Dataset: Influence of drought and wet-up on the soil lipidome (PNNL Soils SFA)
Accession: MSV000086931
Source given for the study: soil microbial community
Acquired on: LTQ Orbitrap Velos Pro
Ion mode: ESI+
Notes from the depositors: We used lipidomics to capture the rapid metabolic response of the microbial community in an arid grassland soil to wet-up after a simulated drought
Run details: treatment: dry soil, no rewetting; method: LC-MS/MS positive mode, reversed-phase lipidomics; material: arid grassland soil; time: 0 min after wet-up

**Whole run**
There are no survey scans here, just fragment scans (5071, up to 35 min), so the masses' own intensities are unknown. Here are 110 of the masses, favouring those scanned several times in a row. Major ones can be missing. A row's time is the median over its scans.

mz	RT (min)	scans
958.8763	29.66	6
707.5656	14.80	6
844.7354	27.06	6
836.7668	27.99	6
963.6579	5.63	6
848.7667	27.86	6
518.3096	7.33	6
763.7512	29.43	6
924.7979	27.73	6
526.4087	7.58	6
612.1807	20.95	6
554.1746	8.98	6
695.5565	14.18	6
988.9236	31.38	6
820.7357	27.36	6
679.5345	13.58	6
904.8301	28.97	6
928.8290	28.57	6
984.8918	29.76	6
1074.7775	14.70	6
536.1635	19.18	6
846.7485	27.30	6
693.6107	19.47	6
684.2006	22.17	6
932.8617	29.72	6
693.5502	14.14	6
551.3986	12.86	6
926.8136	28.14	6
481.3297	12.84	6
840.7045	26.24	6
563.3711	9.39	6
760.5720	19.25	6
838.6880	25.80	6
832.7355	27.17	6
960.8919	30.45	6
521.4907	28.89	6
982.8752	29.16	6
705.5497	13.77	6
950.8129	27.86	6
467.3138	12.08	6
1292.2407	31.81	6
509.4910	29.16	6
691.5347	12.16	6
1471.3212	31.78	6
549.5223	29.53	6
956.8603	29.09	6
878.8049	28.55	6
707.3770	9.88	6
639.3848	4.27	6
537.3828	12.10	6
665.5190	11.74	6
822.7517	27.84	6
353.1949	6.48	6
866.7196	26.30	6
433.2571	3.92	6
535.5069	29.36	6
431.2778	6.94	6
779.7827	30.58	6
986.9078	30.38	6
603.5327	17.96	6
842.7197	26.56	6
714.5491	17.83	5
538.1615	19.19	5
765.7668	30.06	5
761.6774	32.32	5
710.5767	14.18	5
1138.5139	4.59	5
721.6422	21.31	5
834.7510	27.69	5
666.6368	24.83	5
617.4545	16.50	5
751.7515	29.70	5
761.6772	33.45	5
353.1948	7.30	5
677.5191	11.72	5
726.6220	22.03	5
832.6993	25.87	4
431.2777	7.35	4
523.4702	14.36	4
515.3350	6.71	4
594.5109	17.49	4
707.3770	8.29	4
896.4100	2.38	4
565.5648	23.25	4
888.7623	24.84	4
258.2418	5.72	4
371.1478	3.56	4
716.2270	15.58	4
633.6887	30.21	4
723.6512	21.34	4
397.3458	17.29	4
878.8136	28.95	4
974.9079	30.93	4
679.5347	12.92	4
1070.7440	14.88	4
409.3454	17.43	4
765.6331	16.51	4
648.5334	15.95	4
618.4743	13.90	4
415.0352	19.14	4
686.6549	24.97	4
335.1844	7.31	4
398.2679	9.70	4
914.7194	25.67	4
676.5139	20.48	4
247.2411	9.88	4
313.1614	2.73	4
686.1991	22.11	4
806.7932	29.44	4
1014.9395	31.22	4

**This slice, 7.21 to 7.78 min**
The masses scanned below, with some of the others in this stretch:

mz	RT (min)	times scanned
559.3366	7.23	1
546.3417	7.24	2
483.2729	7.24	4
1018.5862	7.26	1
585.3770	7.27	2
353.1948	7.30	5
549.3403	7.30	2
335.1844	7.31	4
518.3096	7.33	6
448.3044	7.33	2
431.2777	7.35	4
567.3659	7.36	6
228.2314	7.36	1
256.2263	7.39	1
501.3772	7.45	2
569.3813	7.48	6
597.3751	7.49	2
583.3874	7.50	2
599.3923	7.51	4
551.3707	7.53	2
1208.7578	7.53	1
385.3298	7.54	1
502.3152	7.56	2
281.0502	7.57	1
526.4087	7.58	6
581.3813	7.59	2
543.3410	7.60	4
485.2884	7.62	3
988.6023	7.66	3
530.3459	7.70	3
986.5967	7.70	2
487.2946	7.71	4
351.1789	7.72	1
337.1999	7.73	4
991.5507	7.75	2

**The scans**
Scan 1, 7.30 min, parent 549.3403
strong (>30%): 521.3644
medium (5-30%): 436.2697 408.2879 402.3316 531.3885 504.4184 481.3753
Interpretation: Ion formula C32H45N4O4+; adduct and structure open. A better scan would help confirm this. Much of the strong signal is not assigned to this ion.

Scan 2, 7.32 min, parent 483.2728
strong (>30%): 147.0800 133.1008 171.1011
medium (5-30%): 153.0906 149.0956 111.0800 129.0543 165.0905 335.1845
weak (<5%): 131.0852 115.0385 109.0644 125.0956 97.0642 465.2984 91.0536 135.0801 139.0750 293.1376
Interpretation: Tentative composition C29H39O6+.
Possible structures for C29H38O6 [M+H]+ (probability):
- C=CCC1OC(c2ccc(CCC)cc2)OC2C(C(O)CO)OC(c3ccc(CCC)cc3)OC12 0.11
- other 0.89
Annotated peaks:
- 111.0800: C7H11O+
- 115.0385: C5H7O3+
- 129.0543: C6H9O3+
- 131.0852: C10H11+
- 133.1008: C10H13+
- 147.0800: C10H11O+
- 149.0956: C10H13O+
- 153.0906: C9H13O2+
- 165.0905: C10H13O2+
- 171.1011: C9H15O3+
- 335.1845: C19H27O5+

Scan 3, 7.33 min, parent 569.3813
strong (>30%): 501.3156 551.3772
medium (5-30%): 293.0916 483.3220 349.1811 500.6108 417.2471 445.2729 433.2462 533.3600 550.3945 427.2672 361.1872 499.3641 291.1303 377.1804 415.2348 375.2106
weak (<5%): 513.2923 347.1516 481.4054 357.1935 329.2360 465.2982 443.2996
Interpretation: Tentative composition C35H53O6+. A better scan would help confirm this. Much of the strong signal is not assigned to this ion.

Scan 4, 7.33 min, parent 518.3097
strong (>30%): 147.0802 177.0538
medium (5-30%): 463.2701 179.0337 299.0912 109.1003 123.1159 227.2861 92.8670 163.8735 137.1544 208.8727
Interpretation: By mass alone: 123.1159 C9H15+, 109.1003 C8H13+. Tentative formulas, best first: C29H44NO7+, score 0.47.

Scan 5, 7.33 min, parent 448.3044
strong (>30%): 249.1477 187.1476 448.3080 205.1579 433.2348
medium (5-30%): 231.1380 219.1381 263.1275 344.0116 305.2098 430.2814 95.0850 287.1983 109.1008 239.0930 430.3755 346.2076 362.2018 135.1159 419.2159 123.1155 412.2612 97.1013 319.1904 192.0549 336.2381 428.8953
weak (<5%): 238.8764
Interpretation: Tentative composition C26H42NO5+.
Annotated peaks:
- 95.0850: C7H11+
- 97.1013: C7H13+
- 109.1008: C8H13+
- 123.1155: C9H15+
- 135.1159: C10H15+
- 187.1476: C14H19+
- 205.1579: C14H21O+
- 219.1381: C14H19O2+
- 231.1380: C15H19O2+
- 249.1477: C15H21O3+
- 263.1275: C15H19O4+
- 287.1983: C19H27O2+
- 305.2098: C19H29O3+
- 319.1904: C19H27O4+
- 448.3080: C26H42NO5+ precursor

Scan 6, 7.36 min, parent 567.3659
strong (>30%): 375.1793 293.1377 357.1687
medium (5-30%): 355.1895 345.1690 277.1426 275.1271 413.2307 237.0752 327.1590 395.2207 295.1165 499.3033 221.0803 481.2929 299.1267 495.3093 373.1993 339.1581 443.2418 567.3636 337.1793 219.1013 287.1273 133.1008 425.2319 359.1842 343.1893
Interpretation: C35H51O6+; most likely C35H50O6 as [M+H]+. No structure assigned.
Annotated peaks:
- 133.1008: C10H13+
- 219.1013: C13H15O3+
- 221.0803: C12H13O4+
- 237.0752: C12H13O5+
- 275.1271: C16H19O4+
- 277.1426: C16H21O4+
- 287.1273: C17H19O4+
- 293.1377: C16H21O5+
- 295.1165: C15H19O6+
- 299.1267: C18H19O4+
- 327.1590: C20H23O4+
- 337.1793: C22H25O3+
- 339.1581: C21H23O4+
- 343.1893: C21H27O4+
- 345.1690: C20H25O5+
- 355.1895: C22H27O4+
- 357.1687: C21H25O5+
- 359.1842: C21H27O5+
- 373.1993: C22H29O5+
- 375.1793: C21H27O6+
- 395.2207: C25H31O4+
- 413.2307: C25H33O5+
- 425.2319: C26H33O5+
- 443.2418: C26H35O6+
- 481.2929: C30H41O5+
- 495.3093: C31H43O5+
- 499.3033: C30H43O6+
- 567.3636: C35H51O6+ precursor

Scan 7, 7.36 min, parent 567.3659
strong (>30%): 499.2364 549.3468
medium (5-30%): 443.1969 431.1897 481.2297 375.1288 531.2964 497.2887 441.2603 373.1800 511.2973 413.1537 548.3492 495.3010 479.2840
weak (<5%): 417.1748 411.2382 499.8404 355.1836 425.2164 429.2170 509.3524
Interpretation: Ion formula C35H51O6+; adduct and structure open. A better scan would help confirm this. Much of the strong signal is not assigned to this ion.

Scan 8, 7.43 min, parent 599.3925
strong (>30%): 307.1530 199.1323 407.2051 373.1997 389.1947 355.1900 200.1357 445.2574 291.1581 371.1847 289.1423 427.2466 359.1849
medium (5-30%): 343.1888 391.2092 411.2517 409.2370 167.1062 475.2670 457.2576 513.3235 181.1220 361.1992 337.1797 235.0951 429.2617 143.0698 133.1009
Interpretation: Tentative composition C36H55O7+.
Annotated peaks:
- 133.1009: C10H13+
- 143.0698: C7H11O3+
- 167.1062: C10H15O2+
- 181.1220: C11H17O2+
- 199.1323: C11H19O3+
- 235.0951: C13H15O4+
- 289.1423: C17H21O4+
- 291.1581: C17H23O4+
- 307.1530: C17H23O5+
- 337.1797: C22H25O3+
- 343.1888: C21H27O4+
- 355.1900: C22H27O4+
- 359.1849: C21H27O5+
- 361.1992: C21H29O5+
- 371.1847: C22H27O5+
- 373.1997: C22H29O5+
- 389.1947: C22H29O6+
- 391.2092: C22H31O6+
- 407.2051: C22H31O7+
- 409.2370: C26H33O4+
- 411.2517: C26H35O4+
- 427.2466: C26H35O5+
- 429.2617: C26H37O5+
- 445.2574: C26H37O6+
- 457.2576: C27H37O6+
- 475.2670: C27H39O7+

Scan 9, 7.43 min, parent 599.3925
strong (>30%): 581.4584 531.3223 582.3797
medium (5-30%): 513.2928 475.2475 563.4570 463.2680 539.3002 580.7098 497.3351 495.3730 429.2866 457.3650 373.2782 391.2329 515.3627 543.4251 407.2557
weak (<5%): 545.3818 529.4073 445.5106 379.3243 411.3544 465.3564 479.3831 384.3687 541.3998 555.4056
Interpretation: Tentative composition C36H55O7+. A better scan would help confirm this. Much of the strong signal is not assigned to this ion.

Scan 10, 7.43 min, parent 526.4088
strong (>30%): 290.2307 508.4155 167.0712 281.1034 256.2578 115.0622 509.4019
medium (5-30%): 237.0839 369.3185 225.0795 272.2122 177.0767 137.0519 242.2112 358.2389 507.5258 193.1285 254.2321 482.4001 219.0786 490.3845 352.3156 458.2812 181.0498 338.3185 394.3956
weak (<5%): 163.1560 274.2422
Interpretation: Tentative composition C30H56NO6+.

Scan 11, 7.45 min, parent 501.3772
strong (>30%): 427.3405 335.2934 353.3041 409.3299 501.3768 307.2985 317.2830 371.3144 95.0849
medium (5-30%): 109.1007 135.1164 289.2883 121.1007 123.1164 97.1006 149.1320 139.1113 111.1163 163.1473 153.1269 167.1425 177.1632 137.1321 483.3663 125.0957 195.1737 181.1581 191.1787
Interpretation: Losses from the precursor: H2O to 483.3663. Tentative formulas, best first: C28H53O7+, score 0.82; C29H49N4O3+, score 0.17. Top candidate: [M+H]+ of C28H52O7. Under C28H53O7+: peaks explained: 483.3663 C28H51O6+, 427.3405 C25H47O5+, 409.3299 C25H45O4+, 371.3144 C22H43O4+, 353.3041 C22H41O3+, 335.2934 C22H39O2+, 307.2985 C21H39O+, 289.2883 C21H37+, 195.1737 C13H23O+, 191.1787 C14H23+, 181.1581 C12H21O+, 177.1632 C13H21+, 167.1425 C11H19O+, 163.1473 C12H19+, 153.1269 C10H17O+, 149.1320 C11H17+, 139.1113 C9H15O+, 137.1321 C10H17+, 135.1164 C10H15+, 125.0957 C8H13O+, 123.1164 C9H15+, 121.1007 C9H13+, 111.1163 C8H15+, 109.1007 C8H13+, 97.1006 C7H13+, 95.0849 C7H11+.

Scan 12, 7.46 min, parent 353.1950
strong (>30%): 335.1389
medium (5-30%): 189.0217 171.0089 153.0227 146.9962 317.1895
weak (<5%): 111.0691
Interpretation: Ion formula C19H29O6+; adduct and structure open. A better scan would help confirm this. Much of the strong signal is not assigned to this ion.

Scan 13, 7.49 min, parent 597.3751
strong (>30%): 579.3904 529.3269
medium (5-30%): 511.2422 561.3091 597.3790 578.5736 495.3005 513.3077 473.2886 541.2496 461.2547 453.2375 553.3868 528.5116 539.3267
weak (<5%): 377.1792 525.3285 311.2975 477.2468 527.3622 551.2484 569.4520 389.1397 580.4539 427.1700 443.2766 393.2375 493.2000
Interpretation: Ion formula C36H53O7+; adduct and structure open. A better scan would help confirm this. Much of the strong signal is not assigned to this ion.

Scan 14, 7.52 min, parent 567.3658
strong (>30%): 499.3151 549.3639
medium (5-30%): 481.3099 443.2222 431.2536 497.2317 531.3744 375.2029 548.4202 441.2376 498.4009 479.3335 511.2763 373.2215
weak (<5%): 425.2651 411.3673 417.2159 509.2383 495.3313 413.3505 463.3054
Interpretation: Ion formula C35H51O6+; adduct and structure open. A better scan would help confirm this. Much of the strong signal is not assigned to this ion.

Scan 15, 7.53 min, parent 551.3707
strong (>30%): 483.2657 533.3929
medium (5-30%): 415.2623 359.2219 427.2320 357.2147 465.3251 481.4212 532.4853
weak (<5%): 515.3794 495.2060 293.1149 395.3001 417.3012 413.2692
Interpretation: Tentative composition C35H51O5+. A better scan would help confirm this. Much of the strong signal is not assigned to this ion.

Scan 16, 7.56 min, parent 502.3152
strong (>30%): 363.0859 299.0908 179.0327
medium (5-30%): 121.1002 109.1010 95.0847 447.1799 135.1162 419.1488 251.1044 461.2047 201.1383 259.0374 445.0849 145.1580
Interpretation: By mass alone: 145.1580 C9H21O+, 135.1162 C10H15+, 121.1002 C9H13+, 109.1010 C8H13+, 95.0847 C7H11+.

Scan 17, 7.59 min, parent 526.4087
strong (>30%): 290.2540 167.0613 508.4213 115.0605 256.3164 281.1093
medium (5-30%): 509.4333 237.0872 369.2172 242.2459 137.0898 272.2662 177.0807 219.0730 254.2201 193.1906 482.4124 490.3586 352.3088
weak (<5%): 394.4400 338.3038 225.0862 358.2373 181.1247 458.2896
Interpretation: Tentative composition C30H56NO6+. A better scan would help confirm this. Much of the strong signal is not assigned to this ion.

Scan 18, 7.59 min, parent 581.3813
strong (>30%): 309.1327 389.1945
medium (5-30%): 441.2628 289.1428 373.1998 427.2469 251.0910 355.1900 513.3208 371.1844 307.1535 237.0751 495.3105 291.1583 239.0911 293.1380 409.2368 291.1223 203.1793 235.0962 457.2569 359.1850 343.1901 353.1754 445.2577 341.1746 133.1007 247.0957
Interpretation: Tentative composition C36H53O6+.
Annotated peaks:
- 133.1007: C10H13+
- 203.1793: C15H23+
- 235.0962: C13H15O4+
- 237.0751: C12H13O5+
- 239.0911: C12H15O5+
- 247.0957: C14H15O4+
- 251.0910: C13H15O5+
- 289.1428: C17H21O4+
- 291.1223: C16H19O5+
- 291.1583: C17H23O4+
- 293.1380: C16H21O5+
- 307.1535: C17H23O5+
- 309.1327: C16H21O6+
- 341.1746: C21H25O4+
- 343.1901: C21H27O4+
- 355.1900: C22H27O4+
- 359.1850: C21H27O5+
- 371.1844: C22H27O5+
- 373.1998: C22H29O5+
- 389.1945: C22H29O6+
- 409.2368: C26H33O4+
- 427.2469: C26H35O5+
- 441.2628: C27H37O5+
- 445.2577: C26H37O6+
- 457.2569: C27H37O6+
- 495.3105: C31H43O5+
- 513.3208: C31H45O6+

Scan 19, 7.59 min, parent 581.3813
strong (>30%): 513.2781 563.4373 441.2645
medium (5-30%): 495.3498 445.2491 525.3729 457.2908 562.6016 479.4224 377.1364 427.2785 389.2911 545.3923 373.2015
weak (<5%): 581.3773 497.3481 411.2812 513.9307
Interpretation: Tentative composition C36H53O6+. Another ion of the same compound would help confirm this. Much of the strong signal is not assigned to this ion.

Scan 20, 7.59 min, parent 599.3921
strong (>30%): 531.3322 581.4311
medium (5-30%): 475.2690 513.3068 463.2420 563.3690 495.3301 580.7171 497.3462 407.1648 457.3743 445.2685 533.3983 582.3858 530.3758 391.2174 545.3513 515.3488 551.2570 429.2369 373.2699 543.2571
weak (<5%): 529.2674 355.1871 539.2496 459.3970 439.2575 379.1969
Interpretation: Tentative composition C36H55O7+.
Annotated peaks:
- 459.3970: C34H51+
- 475.2690: C27H39O7+
- 495.3301: C28H47O7+
- 497.3462: C28H49O7+
- 515.3488: C35H47O3+
- 531.3322: C31H47O7+
- 563.3690: C36H51O5+

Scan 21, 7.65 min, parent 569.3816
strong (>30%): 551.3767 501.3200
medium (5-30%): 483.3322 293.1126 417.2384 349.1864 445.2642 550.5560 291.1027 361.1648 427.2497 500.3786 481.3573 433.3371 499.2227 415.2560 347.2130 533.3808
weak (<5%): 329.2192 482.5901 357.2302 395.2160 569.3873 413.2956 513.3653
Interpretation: Tentative composition C35H53O6+. A better scan would help confirm this.

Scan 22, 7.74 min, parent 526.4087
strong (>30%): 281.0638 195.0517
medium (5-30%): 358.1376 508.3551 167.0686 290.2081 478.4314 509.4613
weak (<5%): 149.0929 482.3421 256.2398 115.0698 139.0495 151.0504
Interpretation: Ion formula C30H56NO6+; adduct and structure open. A better scan would help confirm this.

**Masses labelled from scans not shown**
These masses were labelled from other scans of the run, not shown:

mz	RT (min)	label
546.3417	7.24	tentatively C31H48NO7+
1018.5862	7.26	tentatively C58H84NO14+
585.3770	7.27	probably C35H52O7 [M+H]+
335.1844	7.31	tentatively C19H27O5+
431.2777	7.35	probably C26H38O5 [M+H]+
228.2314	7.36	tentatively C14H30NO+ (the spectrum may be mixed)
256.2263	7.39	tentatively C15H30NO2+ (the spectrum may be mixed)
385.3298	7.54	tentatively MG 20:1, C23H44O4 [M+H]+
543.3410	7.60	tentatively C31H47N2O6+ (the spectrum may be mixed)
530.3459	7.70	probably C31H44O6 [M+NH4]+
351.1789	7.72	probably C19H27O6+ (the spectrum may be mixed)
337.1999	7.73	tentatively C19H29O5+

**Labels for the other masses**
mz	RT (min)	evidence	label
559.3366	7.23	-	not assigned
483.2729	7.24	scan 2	tentatively C29H39O6+
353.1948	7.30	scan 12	probably C19H29O6+ (the spectrum may be mixed)
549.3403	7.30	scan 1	probably C32H45N4O4+ (the spectrum may be mixed)
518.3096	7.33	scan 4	not assigned
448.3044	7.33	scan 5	tentatively C26H42NO5+
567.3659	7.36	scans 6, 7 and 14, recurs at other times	probably C35H50O6 [M+H]+ (perhaps background, or a peak's tail)
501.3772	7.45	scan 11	not assigned
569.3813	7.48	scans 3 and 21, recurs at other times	tentatively C35H53O6+ (the spectrum may be mixed) (perhaps background, or a peak's tail)
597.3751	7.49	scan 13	probably C36H53O7+ (the spectrum may be mixed)
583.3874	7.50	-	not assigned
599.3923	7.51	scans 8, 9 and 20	tentatively C36H55O7+
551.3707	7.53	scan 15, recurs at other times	tentatively C35H51O5+ (the spectrum may be mixed) (perhaps background, or a peak's tail)
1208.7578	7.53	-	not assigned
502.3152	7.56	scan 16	not assigned
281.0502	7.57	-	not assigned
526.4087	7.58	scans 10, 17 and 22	tentatively C30H56NO6+
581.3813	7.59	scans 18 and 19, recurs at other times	tentatively C36H53O6+ (perhaps background, or a peak's tail)
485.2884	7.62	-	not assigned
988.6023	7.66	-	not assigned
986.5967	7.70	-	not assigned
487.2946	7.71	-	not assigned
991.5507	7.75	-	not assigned